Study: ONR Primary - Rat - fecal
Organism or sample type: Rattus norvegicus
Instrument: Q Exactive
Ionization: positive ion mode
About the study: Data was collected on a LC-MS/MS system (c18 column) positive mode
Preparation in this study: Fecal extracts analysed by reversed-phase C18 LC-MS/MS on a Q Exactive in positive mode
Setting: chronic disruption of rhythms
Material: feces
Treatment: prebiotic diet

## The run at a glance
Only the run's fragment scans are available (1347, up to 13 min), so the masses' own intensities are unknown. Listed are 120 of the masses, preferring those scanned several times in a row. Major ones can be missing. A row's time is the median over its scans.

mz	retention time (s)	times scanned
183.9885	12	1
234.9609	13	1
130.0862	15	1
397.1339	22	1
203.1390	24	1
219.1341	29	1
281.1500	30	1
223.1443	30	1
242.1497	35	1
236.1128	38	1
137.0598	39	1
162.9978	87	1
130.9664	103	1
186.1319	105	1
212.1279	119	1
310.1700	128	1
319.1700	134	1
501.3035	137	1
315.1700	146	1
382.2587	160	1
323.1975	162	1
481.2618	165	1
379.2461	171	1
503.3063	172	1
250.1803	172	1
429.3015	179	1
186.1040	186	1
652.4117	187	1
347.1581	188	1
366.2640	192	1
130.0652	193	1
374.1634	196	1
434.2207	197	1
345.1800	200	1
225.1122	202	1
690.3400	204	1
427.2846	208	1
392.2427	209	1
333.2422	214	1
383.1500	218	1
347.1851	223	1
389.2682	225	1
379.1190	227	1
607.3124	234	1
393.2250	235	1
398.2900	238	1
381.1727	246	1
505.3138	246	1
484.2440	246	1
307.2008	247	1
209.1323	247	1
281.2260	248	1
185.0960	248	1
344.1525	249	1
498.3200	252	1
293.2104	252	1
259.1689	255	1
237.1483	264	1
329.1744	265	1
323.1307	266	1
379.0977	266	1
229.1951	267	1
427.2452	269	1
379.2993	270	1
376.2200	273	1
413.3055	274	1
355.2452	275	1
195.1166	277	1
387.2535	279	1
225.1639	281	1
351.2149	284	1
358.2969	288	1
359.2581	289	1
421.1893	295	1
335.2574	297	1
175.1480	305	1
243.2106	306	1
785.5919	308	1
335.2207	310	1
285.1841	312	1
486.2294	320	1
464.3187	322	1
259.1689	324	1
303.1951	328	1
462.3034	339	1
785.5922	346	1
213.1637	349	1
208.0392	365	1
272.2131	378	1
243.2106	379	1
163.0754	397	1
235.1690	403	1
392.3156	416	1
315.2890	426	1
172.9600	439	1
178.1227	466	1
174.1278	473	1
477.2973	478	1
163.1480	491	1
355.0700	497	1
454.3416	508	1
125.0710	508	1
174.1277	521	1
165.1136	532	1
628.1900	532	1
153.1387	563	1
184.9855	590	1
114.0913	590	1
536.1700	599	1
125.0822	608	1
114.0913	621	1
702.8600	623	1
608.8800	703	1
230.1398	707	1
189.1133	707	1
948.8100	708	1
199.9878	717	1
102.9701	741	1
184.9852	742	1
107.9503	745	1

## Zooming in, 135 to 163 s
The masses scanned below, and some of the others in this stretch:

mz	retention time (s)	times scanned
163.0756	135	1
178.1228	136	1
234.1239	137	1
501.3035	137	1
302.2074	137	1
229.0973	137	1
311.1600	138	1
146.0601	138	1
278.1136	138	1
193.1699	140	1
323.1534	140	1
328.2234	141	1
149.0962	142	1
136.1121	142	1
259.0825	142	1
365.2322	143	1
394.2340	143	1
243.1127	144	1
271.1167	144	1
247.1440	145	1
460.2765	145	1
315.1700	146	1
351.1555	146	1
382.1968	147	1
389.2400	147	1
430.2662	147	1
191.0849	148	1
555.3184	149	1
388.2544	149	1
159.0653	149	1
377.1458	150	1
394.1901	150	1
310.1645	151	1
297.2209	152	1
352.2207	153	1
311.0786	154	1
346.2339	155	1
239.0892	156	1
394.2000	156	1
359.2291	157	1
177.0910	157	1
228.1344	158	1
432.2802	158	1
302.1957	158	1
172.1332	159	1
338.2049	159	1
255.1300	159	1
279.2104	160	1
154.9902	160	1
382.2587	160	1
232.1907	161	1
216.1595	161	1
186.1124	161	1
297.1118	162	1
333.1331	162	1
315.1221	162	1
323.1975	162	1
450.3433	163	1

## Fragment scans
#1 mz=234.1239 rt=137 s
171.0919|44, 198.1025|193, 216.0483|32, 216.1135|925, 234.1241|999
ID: Tentative composition C12H16N3O2+.
Peak formulas, by exact mass:
  234.1241: C12H16N3O2+ precursor
  216.1135: C12H14N3O+ (H2O lost)
  198.1025: C12H12N3+ (2 H2O lost)
  171.0919: C11H11N2+ (CH5NO2 lost)

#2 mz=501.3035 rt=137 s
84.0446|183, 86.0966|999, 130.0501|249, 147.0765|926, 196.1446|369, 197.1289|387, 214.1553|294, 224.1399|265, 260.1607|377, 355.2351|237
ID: Ion C22H41N6O7+, likely [M+H]+ of C22H40N6O7; structure open.
Peak formulas, by exact mass:
  355.2351: C17H31N4O4+ (C5H10N2O3 lost)
  260.1607: C11H22N3O4+
  224.1399: C11H18N3O2+
  214.1553: C10H20N3O2+
  197.1289: C10H17N2O2+
  196.1446: C10H18N3O+
  147.0765: C5H11N2O3+
  130.0501: C5H8NO3+
  86.0966: C5H12N+
  84.0446: C4H6NO+
Ranked candidates for C22H40N6O7 [M+H]+:
  CC(C)CC(NC(=O)C(N)CCC(N)=O)C(=O)NC(CC(C)C)C(=O)NC(CCC(N)=O)C(=O)O (in silico) 0.11
  CCC(C)C(NC(=O)C(N)CCC(N)=O)C(=O)NC(CC(C)C)C(=O)NC(CCC(N)=O)C(=O)O (in silico) 0.04
  other 0.85

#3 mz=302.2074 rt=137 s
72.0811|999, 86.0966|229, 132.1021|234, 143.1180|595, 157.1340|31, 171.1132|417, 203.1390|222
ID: Ion C14H28N3O4+, likely [M+H]+ of C14H27N3O4; structure open.
Peak formulas, by exact mass:
  203.1390: C9H19N2O3+ (C5H9NO lost)
  171.1132: C8H15N2O2+ (C6H13NO2 lost)
  143.1180: C7H15N2O+ (C7H13NO3 lost)
  132.1021: C6H14NO2+ (C8H14N2O2 lost)
  86.0966: C5H12N+
  72.0811: C4H10N+
Ranked candidates for C14H27N3O4 [M+H]+:
  Ala-Val-Ile, CCC(C)C(NC(=O)C(NC(=O)C(C)N)C(C)C)C(=O)O 0.17
  Ala-Val-Leu, CC(C)CC(NC(=O)C(NC(=O)C(C)N)C(C)C)C(=O)O 0.12
  other 0.71

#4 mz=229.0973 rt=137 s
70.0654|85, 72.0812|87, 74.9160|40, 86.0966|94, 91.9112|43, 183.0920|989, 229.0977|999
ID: Tentative composition C13H13N2O2+.
Peak formulas, by exact mass:
  229.0977: C13H13N2O2+ precursor
  183.0920: C12H11N2+ (CH2O2 lost)
  70.0654: C4H8N+ (C9H5NO2 lost)
Ranked candidates for C13H12N2O2 [M+H]+:
  CC1=NC(C(=O)O)Cc2c1[nH]c1ccccc21 0.32
  other 0.68

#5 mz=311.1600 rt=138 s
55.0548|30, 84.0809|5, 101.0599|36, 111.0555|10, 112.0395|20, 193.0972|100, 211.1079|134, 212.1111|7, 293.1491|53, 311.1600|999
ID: Tentative composition C15H23N2O5+.
Peak formulas, by exact mass:
  311.1600: C15H23N2O5+ precursor
  293.1491: C15H21N2O4+ (H2O lost)
  211.1079: C10H15N2O3+ (C5H8O2 lost)
  193.0972: C10H13N2O2+ (C5H10O3 lost)
  112.0395: C5H6NO2+ (C10H17NO3 lost)
  111.0555: C5H7N2O+
  101.0599: C5H9O2+
  84.0809: C5H10N+
  55.0548: C4H7+
Ranked candidates for C15H22N2O5 [M+H]+:
  5-[[3-(4-carboxybutoxy)-2-pyridinyl]amino]pentanoic acid, O=C(O)CCCCNc1ncccc1OCCCCC(=O)O 0.31
  O=C(O)CCCCN(CCCCC(=O)O)c1ncccc1O (in silico) 0.03
  other 0.66

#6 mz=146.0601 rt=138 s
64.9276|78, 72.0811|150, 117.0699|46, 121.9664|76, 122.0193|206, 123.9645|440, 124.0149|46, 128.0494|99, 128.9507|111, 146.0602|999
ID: Tentative composition C9H8NO+.

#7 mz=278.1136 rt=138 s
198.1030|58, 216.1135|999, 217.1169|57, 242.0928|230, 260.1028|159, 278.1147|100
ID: Ion C13H16N3O4+, likely [M+H]+ of C13H15N3O4; structure open.
Peak formulas, by exact mass:
  278.1147: C13H16N3O4+ precursor
  260.1028: C13H14N3O3+ (H2O lost)
  242.0928: C13H12N3O2+ (2 H2O lost)
  216.1135: C12H14N3O+ (CH2O3 lost)
  198.1030: C12H12N3+ (CH4O4 lost)

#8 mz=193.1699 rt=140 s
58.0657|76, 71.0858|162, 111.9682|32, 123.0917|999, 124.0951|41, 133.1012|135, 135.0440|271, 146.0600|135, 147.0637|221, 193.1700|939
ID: Tentative composition C12H21N2+.
Peak formulas, by exact mass:
  193.1700: C12H21N2+ precursor
  133.1012: C10H13+ (C2H8N2 lost)
  123.0917: C7H11N2+ (C5H10 lost)
  71.0858: C5H11+ (C7H10N2 lost)
  58.0657: C3H8N+ (C9H13N lost)

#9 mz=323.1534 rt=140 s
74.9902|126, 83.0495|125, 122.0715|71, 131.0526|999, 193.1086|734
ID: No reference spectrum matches. Formula candidates: C15H23N4O2S+, score 0.73. If right, neutral C15H22N4O2S, [M+H]+. Under C15H23N4O2S+: fragment formulas: 193.1086 C9H13N4O+, 131.0526 C6H11OS+, 122.0715 C6H8N3+, 83.0495 C5H7O+, 74.9902 C2H3OS+.

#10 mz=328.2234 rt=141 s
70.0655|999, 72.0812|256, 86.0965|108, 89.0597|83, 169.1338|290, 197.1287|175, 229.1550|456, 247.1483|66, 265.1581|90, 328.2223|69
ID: Tentatively Diprotin B, CC(C)CC(NC(=O)C1CCCN1C(=O)C(N)C(C)C)C(=O)O or a related isomer (C16H29N3O4, [M+H]+). Likely class: Carboxylic acids and derivatives.
Peak formulas, by exact mass:
  328.2223: C16H30N3O4+ precursor
  229.1550: C11H21N2O3+ (C5H9NO lost)
  197.1287: C10H17N2O2+ (C6H13NO2 lost)
  169.1338: C9H17N2O+ (C7H13NO3 lost)
  86.0965: C5H12N+
  72.0812: C4H10N+
  70.0655: C4H8N+
Ranked candidates for C16H29N3O4 [M+H]+:
  Diprotin B, CC(C)CC(NC(=O)C1CCCN1C(=O)C(N)C(C)C)C(=O)O 0.30
  CCC(C)C(NC(=O)C1CCCN1C(=O)C(N)C(C)C)C(=O)O 0.11
  other 0.59

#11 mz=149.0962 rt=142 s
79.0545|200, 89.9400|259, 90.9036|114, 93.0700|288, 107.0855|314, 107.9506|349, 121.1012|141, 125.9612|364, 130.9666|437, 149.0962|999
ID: The ion is C10H13O+.

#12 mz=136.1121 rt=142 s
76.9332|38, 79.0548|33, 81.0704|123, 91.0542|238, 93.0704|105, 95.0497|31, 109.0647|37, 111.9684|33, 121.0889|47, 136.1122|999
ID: The ion is C9H14N+.
Peak formulas, by exact mass:
  136.1122: C9H14N+ precursor
  121.0889: C8H11N+•
  93.0704: C7H9+ (C2H5N lost)
  91.0542: C7H7+ (C2H7N lost)
  81.0704: C6H9+ (C3H5N lost)
  79.0548: C6H7+ (C3H7N lost)

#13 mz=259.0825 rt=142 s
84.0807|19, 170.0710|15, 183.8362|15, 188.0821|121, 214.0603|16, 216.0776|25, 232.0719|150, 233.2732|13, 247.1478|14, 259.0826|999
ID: Ion C12H11N4O3+, likely [M+H]+ of C12H10N4O3; structure open. Likely class: Pteridines and derivatives.
Peak formulas, by exact mass:
  259.0826: C12H11N4O3+ precursor
  232.0719: C11H10N3O3+ (HCN lost)
  216.0776: C11H10N3O2+ (HNCO lost)
  188.0821: C10H10N3O+ (C2HNO2 lost)
  170.0710: C10H8N3+ (C2H3NO3 lost)
Ranked candidates for C12H10N4O3 [M+H]+:
  8-methoxy-7-methyl-1H-benzo[g]pteridine-2,4-dione, COc1cc2nc3[nH]c(=O)[nH]c(=O)c3nc2cc1C 0.09
  11-hydroxylumichrome, Cc1cc2nc3[nH]c(=O)[nH]c(=O)c3nc2cc1CO 0.07
  other 0.84

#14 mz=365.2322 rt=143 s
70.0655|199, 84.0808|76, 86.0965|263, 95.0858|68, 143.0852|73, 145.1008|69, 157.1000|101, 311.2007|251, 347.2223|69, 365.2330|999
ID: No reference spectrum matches. Formula: undetermined. Mass differences fit H2O to 347.2223, 3 H2O to 311.2007. By mass alone: 145.1008 C11H13+, 143.0852 C11H11+, 95.0858 C7H11+, 86.0965 C5H12N+, 84.0808 C5H10N+, 70.0655 C4H8N+.

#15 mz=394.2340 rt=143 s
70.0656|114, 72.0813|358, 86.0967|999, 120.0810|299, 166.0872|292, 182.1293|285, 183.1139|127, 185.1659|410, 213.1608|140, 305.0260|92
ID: Ion C20H32N3O5+, likely [M+H]+ of C20H31N3O5; structure open. Likely class: Polypeptides.
Peak formulas, by exact mass:
  213.1608: C11H21N2O2+ (C9H11NO3 lost)
  185.1659: C10H21N2O+
  183.1139: C9H15N2O2+
  182.1293: C9H16N3O+
  166.0872: C9H12NO2+
  120.0810: C8H10N+
  86.0967: C5H12N+
  72.0813: C4H10N+
  70.0656: C4H8N+
Ranked candidates for C20H31N3O5 [M+H]+:
  Ile-Val-Tyr, CCC(C)C(N)C(=O)NC(C(=O)NC(Cc1ccc(O)cc1)C(=O)O)C(C)C 0.06
  Val-Ile-Tyr, CCC(C)C(NC(=O)C(N)C(C)C)C(=O)NC(Cc1ccc(O)cc1)C(=O)O 0.05
  other 0.89

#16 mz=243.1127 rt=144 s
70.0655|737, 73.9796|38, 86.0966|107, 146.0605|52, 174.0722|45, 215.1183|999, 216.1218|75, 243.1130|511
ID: Ion C14H15N2O2+, likely [M+H]+ of C14H14N2O2; structure open.
Peak formulas, by exact mass:
  243.1130: C14H15N2O2+ precursor
  215.1183: C13H15N2O+ (CO lost)
  146.0605: C9H8NO+ (C5H7NO lost)
  70.0655: C4H8N+ (C10H7NO2 lost)
Ranked candidates:
  O=C1NC(=Cc2ccccc2)C(=O)N2CCCC12 as [M+H]+ 0.50
  O=C1NC(C(O)c2ccccc2)C(=O)N2CCCC12 as [M+H-H2O]+ 0.07
  cyclo(tyrosyl-prolyl), O=C1NC(Cc2ccc(O)cc2)C(=O)N2CCCC12 as [M+H-H2O]+ 0.06
  Penicillatide B, O=C1NC(O)(Cc2ccccc2)C(=O)N2CCCC12 as [M+H-H2O]+ 0.04
  cyclo(-L-Phe-D-6-Hyp), O=C1C(Cc2ccccc2)N=C(O)C2(O)CCCN12 as [M+H-H2O]+ 0.03
  other 0.30

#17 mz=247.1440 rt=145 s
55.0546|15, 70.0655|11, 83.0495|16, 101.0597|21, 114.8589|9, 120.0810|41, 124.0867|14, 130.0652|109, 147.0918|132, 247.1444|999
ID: The ion is C14H19N2O2+.
Peak formulas, by exact mass:
  247.1444: C14H19N2O2+ precursor
  147.0918: C9H11N2+ (C5H8O2 lost)
  130.0652: C9H8N+ (C5H11NO2 lost)
  120.0810: C8H10N+ (C6H9NO2 lost)
  101.0597: C5H9O2+ (C9H10N2 lost)
  83.0495: C5H7O+ (C9H12N2O lost)
  70.0655: C4H8N+ (C10H11NO2 lost)
  55.0546: C4H7+ (C10H12N2O2 lost)

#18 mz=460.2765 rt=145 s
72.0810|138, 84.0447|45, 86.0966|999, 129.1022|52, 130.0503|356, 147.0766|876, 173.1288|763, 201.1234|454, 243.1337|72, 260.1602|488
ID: Ion C20H38N5O7+, likely [M+H]+ of C20H37N5O7; structure open.
Peak formulas, by exact mass:
  260.1602: C11H22N3O4+
  243.1337: C11H19N2O4+
  201.1234: C9H17N2O3+
  173.1288: C8H17N2O2+
  147.0766: C5H11N2O3+
  130.0503: C5H8NO3+
  129.1022: C6H13N2O+
  86.0966: C5H12N+
  84.0447: C4H6NO+
  72.0810: C4H10N+

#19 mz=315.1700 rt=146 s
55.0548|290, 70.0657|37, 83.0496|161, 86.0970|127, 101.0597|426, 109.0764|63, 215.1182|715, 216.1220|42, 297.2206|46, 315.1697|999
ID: Tentative composition C18H23N2O3+.
Peak formulas, by exact mass:
  315.1697: C18H23N2O3+ precursor
  215.1182: C13H15N2O+ (C5H8O2 lost)
  109.0764: C6H9N2+
  101.0597: C5H9O2+
  86.0970: C5H12N+
  83.0496: C5H7O+
  70.0657: C4H8N+
  55.0548: C4H7+

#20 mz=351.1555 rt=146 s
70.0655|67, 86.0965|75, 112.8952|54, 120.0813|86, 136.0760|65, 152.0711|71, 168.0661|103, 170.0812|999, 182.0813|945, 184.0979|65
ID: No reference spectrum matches. Formula candidates: C17H23N2O6+, score 0.29. By mass alone: 170.0812 C8H12NO3+, 168.0661 C8H10NO3+, 152.0711 C8H10NO2+, 136.0760 C8H10NO+, 120.0813 C8H10N+, 86.0965 C5H12N+, 70.0655 C4H8N+.

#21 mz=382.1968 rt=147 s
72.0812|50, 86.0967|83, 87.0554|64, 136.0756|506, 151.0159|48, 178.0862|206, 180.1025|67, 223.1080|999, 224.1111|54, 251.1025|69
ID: Tentatively Ser-Tyr-Ile, CCC(C)C(NC(=O)C(Cc1ccc(O)cc1)NC(=O)C(N)CO)C(=O)O or a related isomer (C18H27N3O6, [M+H]+).
Peak formulas, by exact mass:
  251.1025: C12H15N2O4+ (C6H13NO2 lost)
  223.1080: C11H15N2O3+ (C7H13NO3 lost)
  180.1025: C10H14NO2+
  178.0862: C10H12NO2+
  136.0756: C8H10NO+
  87.0554: C3H7N2O+
  86.0967: C5H12N+
  72.0812: C4H10N+
Ranked candidates for C18H27N3O6 [M+H]+:
  Ser-Tyr-Ile, CCC(C)C(NC(=O)C(Cc1ccc(O)cc1)NC(=O)C(N)CO)C(=O)O 0.17
  Ser-Tyr-Leu, CC(C)CC(NC(=O)C(Cc1ccc(O)cc1)NC(=O)C(N)CO)C(=O)O 0.13
  other 0.70

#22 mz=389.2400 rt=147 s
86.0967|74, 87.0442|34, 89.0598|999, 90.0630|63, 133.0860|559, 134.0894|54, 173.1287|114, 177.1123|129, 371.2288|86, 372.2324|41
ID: Ion C17H33N4O6+, likely [M+H]+ of C17H32N4O6; structure open. Likely class: Polypeptides. A better scan would help confirm this.
Peak formulas, by exact mass:
  371.2288: C17H31N4O5+ (H2O lost)
  177.1123: C8H17O4+
  173.1287: C8H17N2O2+
  133.0860: C6H13O3+
  89.0598: C4H9O2+
  86.0967: C5H12N+
Ranked candidates for C17H32N4O6 [M+H]+:
  CC(C)CC(NC(=O)C(N)CO)C(=O)NC(CC(C)C)C(=O)NCC(=O)O (in silico) 0.10
  other 0.90

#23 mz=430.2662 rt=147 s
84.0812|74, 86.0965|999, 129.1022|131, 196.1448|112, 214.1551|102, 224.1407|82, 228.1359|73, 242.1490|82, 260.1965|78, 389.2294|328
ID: Tentative composition C19H36N5O6+. This ion alone may not settle the call.
Peak formulas, by exact mass:
  260.1965: C12H26N3O3+ (C7H10N2O3 lost)
  214.1551: C10H20N3O2+
  196.1448: C10H18N3O+
  129.1022: C6H13N2O+
  86.0965: C5H12N+
  84.0812: C5H10N+

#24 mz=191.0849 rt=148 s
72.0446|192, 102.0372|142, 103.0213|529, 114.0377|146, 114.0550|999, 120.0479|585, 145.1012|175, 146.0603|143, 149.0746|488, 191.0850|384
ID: Ion C7H15N2O2S+, likely [M+H]+ of C7H14N2O2S; structure open. Likely class: Carboxylic acids and derivatives.
Peak formulas, by exact mass:
  191.0850: C7H15N2O2S+ precursor
  149.0746: C5H13N2OS+ (C2H2O lost)
  120.0479: C4H10NOS+ (C3H5NO lost)
  114.0550: C5H8NO2+ (C2H7NS lost)
  114.0377: C5H8NS+ (C2H7NO2 lost)
  103.0213: C4H7OS+ (C3H8N2O lost)
  102.0372: C4H8NS+ (C3H7NO2 lost)
  72.0446: C3H6NO+ (C4H9NOS lost)
Ranked candidates for C7H14N2O2S [M+H]+:
  S-[2-(3-aminopropanoylamino)ethyl] ethanethioate, CC(=O)SCCNC(=O)CCN 0.38
  CC(=O)NCCC(=O)SCCN (in silico) 0.04
  other 0.58

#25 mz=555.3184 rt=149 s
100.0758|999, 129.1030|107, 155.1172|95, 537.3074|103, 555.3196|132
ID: Tentative composition C30H43N4O6+. A better scan would help confirm this.
Peak formulas, by exact mass:
  555.3196: C30H43N4O6+ precursor
  537.3074: C30H41N4O5+ (H2O lost)
  155.1172: C8H15N2O+
  129.1030: C6H13N2O+
  100.0758: C5H10NO+

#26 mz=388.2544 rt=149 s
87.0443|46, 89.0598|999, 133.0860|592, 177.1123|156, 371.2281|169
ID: C16H34O9, seen as [M+NH4]+; assigned to Octaethylene glycol, OCCOCCOCCOCCOCCOCCOCCOCCO. Likely class: Organooxygen compounds.
Peak formulas, by exact mass:
  371.2281: C16H35O9+ (NH3 lost)
  177.1123: C8H17O4+
  133.0860: C6H13O3+
  89.0598: C4H9O2+
  87.0443: C4H7O2+
Ranked candidates for C16H34O9 [M+NH4]+:
  Octaethylene glycol, OCCOCCOCCOCCOCCOCCOCCOCCO 0.90
  other 0.10

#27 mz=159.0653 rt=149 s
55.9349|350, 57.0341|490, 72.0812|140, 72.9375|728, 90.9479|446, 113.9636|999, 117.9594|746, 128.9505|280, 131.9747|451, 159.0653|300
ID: Tentative composition C7H11O4+. A better scan would help confirm this. Much of the strong signal is not assigned to this ion.

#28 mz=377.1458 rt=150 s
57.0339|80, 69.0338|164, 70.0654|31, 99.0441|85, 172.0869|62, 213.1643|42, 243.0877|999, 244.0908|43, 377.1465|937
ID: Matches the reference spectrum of Riboflavin. Formula C17H20N4O6, ion [M+H]+, structure Cc1cc2nc3c(O)nc(=O)nc-3n(CC(O)C(O)C(O)CO)c2cc1C. Class: Organoheterocyclic compounds > Pteridines and derivatives.
Peak formulas, by exact mass:
  377.1465: C17H21N4O6+ precursor
  243.0877: C12H11N4O2+ (C5H10O4 lost)
  172.0869: C10H10N3+
  99.0441: C5H7O2+
  69.0338: C4H5O+
  57.0339: C3H5O+

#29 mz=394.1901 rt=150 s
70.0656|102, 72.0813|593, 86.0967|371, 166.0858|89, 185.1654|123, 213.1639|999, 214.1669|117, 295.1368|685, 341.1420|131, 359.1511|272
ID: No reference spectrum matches. Formula: undetermined. By mass alone: 86.0967 C5H12N+, 72.0813 C4H10N+, 70.0656 C4H8N+.

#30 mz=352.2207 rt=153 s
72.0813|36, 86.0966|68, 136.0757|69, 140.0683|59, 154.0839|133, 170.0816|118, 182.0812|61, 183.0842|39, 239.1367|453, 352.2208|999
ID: Ion C16H31N3NaO4+, likely [M+Na]+ of C16H31N3O4; structure open.
Peak formulas, by exact mass:
  352.2208: C16H31N3NaO4+ precursor
  239.1367: C10H20N2NaO3+ (C6H11NO lost)
  182.0812: C9H12NO3+
  170.0816: C8H12NO3+ (C8H19N2NaO lost)
  154.0839: C6H13NNaO2+ (C10H18N2O2 lost)
  140.0683: C5H11NNaO2+
  136.0757: C8H10NO+
  86.0966: C5H12N+
  72.0813: C4H10N+
Ranked candidates for C16H31N3O4 [M+Na]+:
  Val-Val-Leu, CC(C)CC(NC(=O)C(NC(=O)C(N)C(C)C)C(C)C)C(=O)O 0.05
  Val-Val-Ile, CCC(C)C(NC(=O)C(NC(=O)C(N)C(C)C)C(C)C)C(=O)O 0.05
  other 0.90

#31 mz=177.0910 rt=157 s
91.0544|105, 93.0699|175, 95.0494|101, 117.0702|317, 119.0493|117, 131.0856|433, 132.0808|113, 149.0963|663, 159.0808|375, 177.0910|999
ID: Ion C11H13O2+, likely [M+H]+ of C11H12O2; structure open.
Peak formulas, by exact mass:
  177.0910: C11H13O2+ precursor
  159.0808: C11H11O+ (H2O lost)
  149.0963: C10H13O+ (CO lost)
  131.0856: C10H11+ (CH2O2 lost)
  119.0493: C8H7O+ (C3H6O lost)
  117.0702: C9H9+ (C2H4O2 lost)
  95.0494: C6H7O+ (C5H6O lost)
  93.0699: C7H9+ (C4H4O2 lost)
  91.0544: C7H7+ (C4H6O2 lost)
Ranked candidates for C11H12O2 [M+H]+:
  tetracyclo[6.3.0.02,6.05,9]undecane-3,11-dione, O=C1CC2C3CC(=O)C4C3CC2C14 0.06
  2,3a,5,6,7,7a-hexahydro-1H-cyclopenta[a]pentalene-3,4-dione, O=C1CCC2=C1C1C(=O)CCC1C2 0.04
  other 0.90

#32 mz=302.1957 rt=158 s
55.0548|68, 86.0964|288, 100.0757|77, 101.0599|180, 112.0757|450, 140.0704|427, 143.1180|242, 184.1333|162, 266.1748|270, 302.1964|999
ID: Ion C15H28NO5+, likely [M+H]+ of C15H27NO5; structure open.
Peak formulas, by exact mass:
  302.1964: C15H28NO5+ precursor
  266.1748: C15H24NO3+ (2 H2O lost)
  184.1333: C10H18NO2+ (C5H10O3 lost)
  140.0704: C7H10NO2+ (C8H18O3 lost)
  112.0757: C6H10NO+ (C9H18O4 lost)
  101.0599: C5H9O2+
  100.0757: C5H10NO+
  86.0964: C5H12N+
  55.0548: C4H7+

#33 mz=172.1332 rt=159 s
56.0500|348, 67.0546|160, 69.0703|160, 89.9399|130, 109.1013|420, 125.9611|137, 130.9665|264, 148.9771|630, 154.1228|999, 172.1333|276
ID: [M+H]+ of C9H17NO2, probably gabapentin, NCC1(CC(=O)O)CCCCC1.
Peak formulas, by exact mass:
  172.1333: C9H18NO2+ precursor
  154.1228: C9H16NO+ (H2O lost)
  109.1013: C8H13+ (CH5NO2 lost)
  69.0703: C5H9+ (C4H9NO2 lost)
  67.0546: C5H7+ (C4H11NO2 lost)
  56.0500: C3H6N+ (C6H12O2 lost)
Ranked candidates for C9H17NO2 [M+H]+:
  gabapentin, NCC1(CC(=O)O)CCCCC1 0.70
  other 0.30

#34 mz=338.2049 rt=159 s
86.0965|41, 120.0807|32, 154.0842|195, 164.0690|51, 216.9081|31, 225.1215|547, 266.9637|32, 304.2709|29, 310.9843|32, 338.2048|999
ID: Ion C15H29N3NaO4+, likely [M+Na]+ of C15H29N3O4; structure open.
Peak formulas, by exact mass:
  338.2048: C15H29N3NaO4+ precursor
  225.1215: C9H18N2NaO3+ (C6H11NO lost)
  164.0690: C7H11NNaO2+ (C8H18N2O2 lost)
  154.0842: C6H13NNaO2+ (C9H16N2O2 lost)
  120.0807: C8H10N+
  86.0965: C5H12N+

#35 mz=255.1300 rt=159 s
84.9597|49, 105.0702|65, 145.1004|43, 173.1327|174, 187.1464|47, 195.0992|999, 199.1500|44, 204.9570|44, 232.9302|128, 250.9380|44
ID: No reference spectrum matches. Formula: undetermined.

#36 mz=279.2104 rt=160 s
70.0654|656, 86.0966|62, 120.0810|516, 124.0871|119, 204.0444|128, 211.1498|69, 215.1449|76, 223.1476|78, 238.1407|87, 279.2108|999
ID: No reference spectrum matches. Formula: undetermined. Mass differences fit C4H8 to 223.1476. By mass alone: 86.0966 C5H12N+, 70.0654 C4H8N+.

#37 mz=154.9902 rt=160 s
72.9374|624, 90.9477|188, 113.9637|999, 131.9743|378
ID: Reads as inorganic or metal-containing ion.

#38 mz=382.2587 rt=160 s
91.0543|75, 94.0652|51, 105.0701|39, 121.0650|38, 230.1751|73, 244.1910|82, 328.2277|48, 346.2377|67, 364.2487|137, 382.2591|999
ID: Ion C21H36NO5+, likely [M+H]+ of C21H35NO5; structure open.
Peak formulas, by exact mass:
  382.2591: C21H36NO5+ precursor
  364.2487: C21H34NO4+ (H2O lost)
  346.2377: C21H32NO3+ (2 H2O lost)
  328.2277: C21H30NO2+ (3 H2O lost)
  244.1910: C13H26NO3+ (C8H10O2 lost)
  230.1751: C12H24NO3+ (C9H12O2 lost)
  121.0650: C8H9O+
  105.0701: C8H9+
  94.0652: C6H8N+
  91.0543: C7H7+

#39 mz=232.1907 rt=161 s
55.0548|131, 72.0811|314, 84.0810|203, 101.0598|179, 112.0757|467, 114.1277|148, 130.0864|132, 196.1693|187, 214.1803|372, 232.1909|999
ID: Ion C12H26NO3+, likely [M+H]+ of C12H25NO3; structure open.
Peak formulas, by exact mass:
  232.1909: C12H26NO3+ precursor
  214.1803: C12H24NO2+ (H2O lost)
  196.1693: C12H22NO+ (2 H2O lost)
  130.0864: C6H12NO2+ (C6H14O lost)
  114.1277: C7H16N+ (C5H10O3 lost)
  112.0757: C6H10NO+
  101.0598: C5H9O2+ (C7H17NO lost)
  84.0810: C5H10N+ (C7H16O3 lost)
  72.0811: C4H10N+ (C8H16O3 lost)
  55.0548: C4H7+ (C8H19NO3 lost)

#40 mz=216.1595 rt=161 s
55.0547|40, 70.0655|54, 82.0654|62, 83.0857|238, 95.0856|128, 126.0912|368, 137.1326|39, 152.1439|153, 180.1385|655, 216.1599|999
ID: The ion is C11H22NO3+.
Peak formulas, by exact mass:
  216.1599: C11H22NO3+ precursor
  180.1385: C11H18NO+ (2 H2O lost)
  152.1439: C10H18N+ (CH2O2 + H2O lost)
  137.1326: C10H17+ (CH5NO3 lost)
  126.0912: C7H12NO+ (C4H10O2 lost)
  95.0856: C7H11+ (C4H11NO3 lost)
  83.0857: C6H11+ (C5H11NO3 lost)
  82.0654: C5H8N+ (C6H14O3 lost)
  70.0655: C4H8N+ (C7H14O3 lost)
  55.0547: C4H7+ (C7H15NO3 lost)

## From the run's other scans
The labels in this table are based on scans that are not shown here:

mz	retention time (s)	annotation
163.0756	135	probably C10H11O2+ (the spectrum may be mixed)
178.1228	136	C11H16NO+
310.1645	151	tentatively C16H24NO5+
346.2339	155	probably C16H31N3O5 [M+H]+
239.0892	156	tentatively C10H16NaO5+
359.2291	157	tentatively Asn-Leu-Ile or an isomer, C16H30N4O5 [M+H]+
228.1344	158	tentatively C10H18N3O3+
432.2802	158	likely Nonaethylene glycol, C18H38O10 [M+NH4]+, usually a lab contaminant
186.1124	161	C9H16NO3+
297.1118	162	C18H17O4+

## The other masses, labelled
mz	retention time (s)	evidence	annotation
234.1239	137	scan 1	tentatively C12H16N3O2+
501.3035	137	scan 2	probably C22H40N6O7 [M+H]+
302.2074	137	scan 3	probably C14H27N3O4 [M+H]+
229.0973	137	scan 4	tentatively C13H13N2O2+
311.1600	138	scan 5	tentatively C15H23N2O5+
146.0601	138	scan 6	tentatively C9H8NO+
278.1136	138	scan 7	probably C13H15N3O4 [M+H]+
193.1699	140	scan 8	tentatively C12H21N2+
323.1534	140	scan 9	not assigned
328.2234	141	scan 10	tentatively Diprotin B or an isomer, C16H29N3O4 [M+H]+
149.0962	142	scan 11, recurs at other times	probably C10H13O+ (perhaps background, or a peak's tail)
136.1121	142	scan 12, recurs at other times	C9H14N+ (perhaps background, or a peak's tail)
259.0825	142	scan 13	probably C12H10N4O3 [M+H]+
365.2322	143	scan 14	not assigned
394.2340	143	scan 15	probably C20H31N3O5 [M+H]+
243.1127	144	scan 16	probably C14H14N2O2 [M+H]+
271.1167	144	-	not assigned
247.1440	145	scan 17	C14H19N2O2+
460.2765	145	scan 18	probably C20H37N5O7 [M+H]+
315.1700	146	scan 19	tentatively C18H23N2O3+
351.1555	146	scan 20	not assigned
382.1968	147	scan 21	tentatively Ser-Tyr-Ile or an isomer, C18H27N3O6 [M+H]+
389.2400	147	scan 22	probably C17H32N4O6 [M+H]+
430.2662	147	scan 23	tentatively C19H36N5O6+
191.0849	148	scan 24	probably C7H14N2O2S [M+H]+
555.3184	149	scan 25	tentatively C30H43N4O6+
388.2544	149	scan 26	Octaethylene glycol, C16H34O9 [M+NH4]+, usually a lab contaminant
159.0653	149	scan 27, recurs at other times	tentatively C7H11O4+ (the spectrum may be mixed) (perhaps background, or a peak's tail)
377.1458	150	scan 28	putatively Riboflavin, C17H20N4O6 [M+H]+
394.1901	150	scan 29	not assigned
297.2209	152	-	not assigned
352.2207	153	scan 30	probably C16H31N3O4 [M+Na]+
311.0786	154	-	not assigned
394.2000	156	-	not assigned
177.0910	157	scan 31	probably C11H12O2 [M+H]+
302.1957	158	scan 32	probably C15H27NO5 [M+H]+
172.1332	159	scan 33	likely gabapentin, C9H17NO2 [M+H]+
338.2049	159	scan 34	probably C15H29N3O4 [M+Na]+
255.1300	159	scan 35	not assigned
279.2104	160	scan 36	not assigned
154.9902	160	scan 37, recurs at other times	probably an inorganic or metal-containing ion (perhaps background, or a peak's tail)
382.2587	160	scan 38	probably C21H35NO5 [M+H]+
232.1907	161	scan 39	probably C12H25NO3 [M+H]+
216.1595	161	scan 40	C11H22NO3+
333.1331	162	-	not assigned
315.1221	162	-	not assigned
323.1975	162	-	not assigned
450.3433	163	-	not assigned